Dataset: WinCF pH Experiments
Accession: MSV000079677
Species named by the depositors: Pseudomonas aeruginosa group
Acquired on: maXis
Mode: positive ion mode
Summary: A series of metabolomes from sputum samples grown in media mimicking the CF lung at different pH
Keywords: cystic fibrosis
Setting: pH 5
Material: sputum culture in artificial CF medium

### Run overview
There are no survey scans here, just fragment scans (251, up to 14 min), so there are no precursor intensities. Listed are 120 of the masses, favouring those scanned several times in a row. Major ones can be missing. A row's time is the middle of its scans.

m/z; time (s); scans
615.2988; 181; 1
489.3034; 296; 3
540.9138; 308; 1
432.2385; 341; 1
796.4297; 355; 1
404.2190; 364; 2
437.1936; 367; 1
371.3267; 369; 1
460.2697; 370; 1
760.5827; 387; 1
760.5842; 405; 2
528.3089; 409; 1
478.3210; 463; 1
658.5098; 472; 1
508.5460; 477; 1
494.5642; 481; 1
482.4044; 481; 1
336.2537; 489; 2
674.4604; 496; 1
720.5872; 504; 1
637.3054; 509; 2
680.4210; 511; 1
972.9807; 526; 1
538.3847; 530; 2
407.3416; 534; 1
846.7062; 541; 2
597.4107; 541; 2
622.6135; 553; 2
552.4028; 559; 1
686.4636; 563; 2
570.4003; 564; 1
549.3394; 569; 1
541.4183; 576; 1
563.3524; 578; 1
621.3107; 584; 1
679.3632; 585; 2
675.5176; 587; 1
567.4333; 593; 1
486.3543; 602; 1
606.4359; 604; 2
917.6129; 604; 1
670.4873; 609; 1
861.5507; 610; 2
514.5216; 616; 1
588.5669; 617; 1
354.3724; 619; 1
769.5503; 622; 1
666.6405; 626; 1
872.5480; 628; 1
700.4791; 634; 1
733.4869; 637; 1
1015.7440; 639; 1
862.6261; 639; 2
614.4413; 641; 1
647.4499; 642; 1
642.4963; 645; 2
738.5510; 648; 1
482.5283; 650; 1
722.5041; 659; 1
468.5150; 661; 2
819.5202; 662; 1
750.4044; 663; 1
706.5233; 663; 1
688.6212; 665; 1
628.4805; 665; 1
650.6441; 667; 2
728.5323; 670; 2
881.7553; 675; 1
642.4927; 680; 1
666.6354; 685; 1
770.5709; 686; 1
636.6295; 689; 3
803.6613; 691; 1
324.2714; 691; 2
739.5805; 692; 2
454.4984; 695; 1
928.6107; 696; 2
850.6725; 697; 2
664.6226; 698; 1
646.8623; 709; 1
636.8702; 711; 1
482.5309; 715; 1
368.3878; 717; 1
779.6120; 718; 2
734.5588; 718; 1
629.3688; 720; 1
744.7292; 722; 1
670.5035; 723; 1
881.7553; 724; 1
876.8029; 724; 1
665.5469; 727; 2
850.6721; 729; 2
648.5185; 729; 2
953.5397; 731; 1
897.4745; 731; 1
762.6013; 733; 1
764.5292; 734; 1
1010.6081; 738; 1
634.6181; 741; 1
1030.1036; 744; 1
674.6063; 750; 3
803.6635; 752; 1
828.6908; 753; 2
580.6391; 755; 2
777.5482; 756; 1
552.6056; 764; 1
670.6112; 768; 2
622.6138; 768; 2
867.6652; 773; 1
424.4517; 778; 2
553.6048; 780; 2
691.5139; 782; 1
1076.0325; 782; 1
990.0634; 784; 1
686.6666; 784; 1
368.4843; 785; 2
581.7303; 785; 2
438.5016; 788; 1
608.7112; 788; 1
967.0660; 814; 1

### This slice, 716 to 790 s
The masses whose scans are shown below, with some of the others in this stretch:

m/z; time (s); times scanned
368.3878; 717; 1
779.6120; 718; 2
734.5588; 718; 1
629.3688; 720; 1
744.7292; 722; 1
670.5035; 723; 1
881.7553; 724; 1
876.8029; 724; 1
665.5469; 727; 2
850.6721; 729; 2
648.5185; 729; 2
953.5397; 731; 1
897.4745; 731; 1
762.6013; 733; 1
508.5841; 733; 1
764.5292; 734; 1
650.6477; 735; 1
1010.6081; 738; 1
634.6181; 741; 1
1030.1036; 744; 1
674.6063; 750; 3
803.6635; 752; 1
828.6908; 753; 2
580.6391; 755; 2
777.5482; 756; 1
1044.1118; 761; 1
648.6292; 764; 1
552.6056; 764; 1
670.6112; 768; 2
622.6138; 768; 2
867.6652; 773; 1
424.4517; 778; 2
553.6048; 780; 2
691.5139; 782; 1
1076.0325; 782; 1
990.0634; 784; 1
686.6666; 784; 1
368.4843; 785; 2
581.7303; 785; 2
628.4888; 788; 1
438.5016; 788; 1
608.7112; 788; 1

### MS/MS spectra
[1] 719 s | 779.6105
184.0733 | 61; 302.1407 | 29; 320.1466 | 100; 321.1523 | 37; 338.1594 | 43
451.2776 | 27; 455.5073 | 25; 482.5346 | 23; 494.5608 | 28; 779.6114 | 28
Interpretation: Neutral losses: C12H20O10 to 455.5073.

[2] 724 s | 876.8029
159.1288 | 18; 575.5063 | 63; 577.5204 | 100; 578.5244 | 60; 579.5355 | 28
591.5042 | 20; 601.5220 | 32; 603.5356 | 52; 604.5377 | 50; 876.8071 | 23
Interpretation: Fragment formulas: 577.5204 C37H69O4+, 575.5063 C37H67O4+. Lipid: TG 52:2 (C55H102O6, [M+NH4]+).

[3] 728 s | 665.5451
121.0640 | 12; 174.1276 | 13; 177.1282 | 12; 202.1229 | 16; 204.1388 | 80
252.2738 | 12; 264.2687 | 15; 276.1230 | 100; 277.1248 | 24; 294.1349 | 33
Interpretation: By mass alone: 174.1276 C12H16N+.

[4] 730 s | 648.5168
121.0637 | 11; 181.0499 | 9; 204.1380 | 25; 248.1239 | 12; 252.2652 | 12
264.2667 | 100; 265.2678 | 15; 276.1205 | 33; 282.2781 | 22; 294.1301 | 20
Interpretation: No annotation.

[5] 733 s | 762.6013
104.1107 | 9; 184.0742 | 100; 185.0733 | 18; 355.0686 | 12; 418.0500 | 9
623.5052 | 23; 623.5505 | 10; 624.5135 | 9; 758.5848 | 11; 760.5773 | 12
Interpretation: [M+H]+ of PC 34:0, C42H84NO8P (rule-based lipid annotation).

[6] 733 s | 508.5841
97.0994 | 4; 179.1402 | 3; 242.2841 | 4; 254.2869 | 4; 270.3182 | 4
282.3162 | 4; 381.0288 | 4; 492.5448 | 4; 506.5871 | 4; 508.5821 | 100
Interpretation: Tentative composition C35H74N+. This scan alone may not settle the call.

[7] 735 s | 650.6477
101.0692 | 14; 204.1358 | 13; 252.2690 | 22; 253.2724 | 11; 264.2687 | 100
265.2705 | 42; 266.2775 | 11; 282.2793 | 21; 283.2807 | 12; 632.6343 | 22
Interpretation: Assigned product ions: 632.6343 C42H82NO2+, 282.2793 C18H36NO+, 264.2687 C18H34N+, 252.2690 C17H34N+. [M+H]+ of Cer 18:1;O2/24:0, C42H83NO3 (rule-based lipid annotation).

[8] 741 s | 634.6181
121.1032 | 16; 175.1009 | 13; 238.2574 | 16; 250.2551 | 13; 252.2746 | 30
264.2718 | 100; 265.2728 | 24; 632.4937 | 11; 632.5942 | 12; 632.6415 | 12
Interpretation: Tentative composition C41H80NO3+. This scan alone may not settle the call. Some main peaks are unassigned, so the spectrum may be mixed.

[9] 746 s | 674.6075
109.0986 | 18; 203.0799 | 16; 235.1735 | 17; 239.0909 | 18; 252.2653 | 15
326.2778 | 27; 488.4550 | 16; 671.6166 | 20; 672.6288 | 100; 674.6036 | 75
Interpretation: Tentative composition C41H81NNaO4+. Another ion of the same compound would help confirm this. Some main peaks are unassigned, so the spectrum may be mixed.

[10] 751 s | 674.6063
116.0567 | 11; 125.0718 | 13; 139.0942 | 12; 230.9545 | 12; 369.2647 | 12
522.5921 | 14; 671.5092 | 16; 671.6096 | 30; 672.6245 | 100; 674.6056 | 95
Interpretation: Tentative composition C41H81NNaO4+. Another ion of the same compound would help confirm this. Some main peaks are unassigned, so the spectrum may be mixed.

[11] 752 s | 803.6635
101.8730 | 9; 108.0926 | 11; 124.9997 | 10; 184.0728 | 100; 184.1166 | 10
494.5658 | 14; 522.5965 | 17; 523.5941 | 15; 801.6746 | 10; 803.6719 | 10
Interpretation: Fragment formulas: 522.5965 C36H76N+, 184.0728 C5H15NO4P+. Tentative composition C45H92N2O7P+.

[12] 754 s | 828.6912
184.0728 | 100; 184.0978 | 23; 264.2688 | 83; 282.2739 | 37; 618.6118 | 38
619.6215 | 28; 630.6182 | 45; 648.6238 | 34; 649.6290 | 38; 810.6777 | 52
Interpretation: Neutral losses: H2O to 810.6777, C6H12O6 to 648.6238.

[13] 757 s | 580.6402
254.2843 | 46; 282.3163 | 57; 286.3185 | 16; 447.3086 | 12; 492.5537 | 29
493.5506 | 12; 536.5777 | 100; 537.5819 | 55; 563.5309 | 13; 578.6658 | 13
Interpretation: Fragments: 536.5777 C36H74NO+, 282.3163 C19H40N+, 254.2843 C17H36N+. Tentative composition C39H82NO+.

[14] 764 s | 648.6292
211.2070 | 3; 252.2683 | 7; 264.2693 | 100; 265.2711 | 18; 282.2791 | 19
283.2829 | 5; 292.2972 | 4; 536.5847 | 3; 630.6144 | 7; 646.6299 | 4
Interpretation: Fragments: 630.6144 C42H80NO2+, 282.2791 C18H36NO+, 264.2693 C18H34N+, 252.2683 C17H34N+. [M+H]+ of Cer 18:1;O2/24:1, C42H81NO3 (rule-based lipid annotation).

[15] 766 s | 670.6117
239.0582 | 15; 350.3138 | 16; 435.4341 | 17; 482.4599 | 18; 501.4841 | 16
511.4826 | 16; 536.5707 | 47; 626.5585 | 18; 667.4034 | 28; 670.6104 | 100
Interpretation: Comes out with scan 14, and together they fit one molecule, C42H81NO3, as [M+H]+ there and [M+Na]+ here. That would make the ion C42H81NNaO3+.

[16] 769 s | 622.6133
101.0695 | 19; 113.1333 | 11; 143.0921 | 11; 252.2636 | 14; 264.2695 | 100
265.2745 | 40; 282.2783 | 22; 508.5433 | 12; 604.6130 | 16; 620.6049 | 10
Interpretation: Peaks explained: 282.2783 C18H36NO+, 264.2695 C18H34N+. Fragments are those of a ceramide. Mass fits Cer 18:1;O2/22:0, C40H79NO3, as [M+H]+.

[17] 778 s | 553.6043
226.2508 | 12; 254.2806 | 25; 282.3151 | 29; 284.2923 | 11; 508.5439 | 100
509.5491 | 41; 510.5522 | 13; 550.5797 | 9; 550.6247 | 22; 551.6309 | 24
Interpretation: Neutral losses: C2H7N to 508.5439. Tentative formulas, best first: C36H77N2O+ 0.08.

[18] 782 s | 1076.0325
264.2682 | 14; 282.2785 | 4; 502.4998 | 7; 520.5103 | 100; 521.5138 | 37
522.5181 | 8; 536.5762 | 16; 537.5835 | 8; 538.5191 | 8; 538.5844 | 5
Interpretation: Fragment formulas: 502.4998 C34H64NO+, 264.2682 C18H34N+. Ion formula C68H135N2O6+; adduct and structure open. Some main peaks are unassigned, so the spectrum may be mixed.

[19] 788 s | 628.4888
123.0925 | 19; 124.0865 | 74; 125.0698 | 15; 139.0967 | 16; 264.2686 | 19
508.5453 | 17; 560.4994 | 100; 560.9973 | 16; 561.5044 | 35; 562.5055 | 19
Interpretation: By mass alone: 124.0865 C6H10N3+, 123.0925 C7H11N2+.

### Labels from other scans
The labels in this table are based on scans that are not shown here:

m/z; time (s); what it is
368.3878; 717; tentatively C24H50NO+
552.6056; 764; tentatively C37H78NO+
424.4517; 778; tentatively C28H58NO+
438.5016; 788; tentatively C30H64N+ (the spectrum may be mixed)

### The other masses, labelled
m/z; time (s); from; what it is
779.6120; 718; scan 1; unknown
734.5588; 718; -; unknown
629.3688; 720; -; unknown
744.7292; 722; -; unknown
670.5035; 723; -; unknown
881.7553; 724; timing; probably [M+Na]+ of the molecule that gives 876.8029 (TG 52:2)
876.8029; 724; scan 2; TG 52:2, C55H102O6 [M+NH4]+
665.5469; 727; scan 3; unknown
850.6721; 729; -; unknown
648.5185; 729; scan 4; unknown
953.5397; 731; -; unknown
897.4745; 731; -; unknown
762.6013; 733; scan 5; PC 34:0, C42H84NO8P [M+H]+
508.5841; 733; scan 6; tentatively C35H74N+
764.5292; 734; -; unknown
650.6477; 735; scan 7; Cer 18:1;O2/24:0, C42H83NO3 [M+H]+
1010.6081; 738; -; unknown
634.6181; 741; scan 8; tentatively C41H80NO3+ (the spectrum may be mixed)
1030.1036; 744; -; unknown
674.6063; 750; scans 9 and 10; tentatively C41H81NNaO4+ (the spectrum may be mixed)
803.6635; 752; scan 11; tentatively C45H92N2O7P+
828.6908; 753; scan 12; unknown
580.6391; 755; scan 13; tentatively C39H82NO+
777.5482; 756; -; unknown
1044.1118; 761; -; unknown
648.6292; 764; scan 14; Cer 18:1;O2/24:1, C42H81NO3 [M+H]+
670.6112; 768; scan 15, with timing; probably [M+Na]+ of the molecule that gives 648.6292 (Cer 18:1;O2/24:1)
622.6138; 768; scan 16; Cer 18:1;O2/22:0, C40H79NO3 [M+H]+
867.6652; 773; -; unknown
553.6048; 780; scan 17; unknown
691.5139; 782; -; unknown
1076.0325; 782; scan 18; probably C68H135N2O6+ (the spectrum may be mixed)
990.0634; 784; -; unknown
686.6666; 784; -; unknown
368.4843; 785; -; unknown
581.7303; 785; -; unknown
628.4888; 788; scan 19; unknown
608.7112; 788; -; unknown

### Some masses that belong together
- At 724 s, 2 masses probably come from one molecule, TG 52:2 (C55H102O6): 876.8029 [M+NH4]+ and 881.7553 [M+Na]+.
- At 764 s, 2 masses probably come from one molecule, Cer 18:1;O2/24:1 (C42H81NO3): 648.6292 [M+H]+ and 670.6112 [M+Na]+.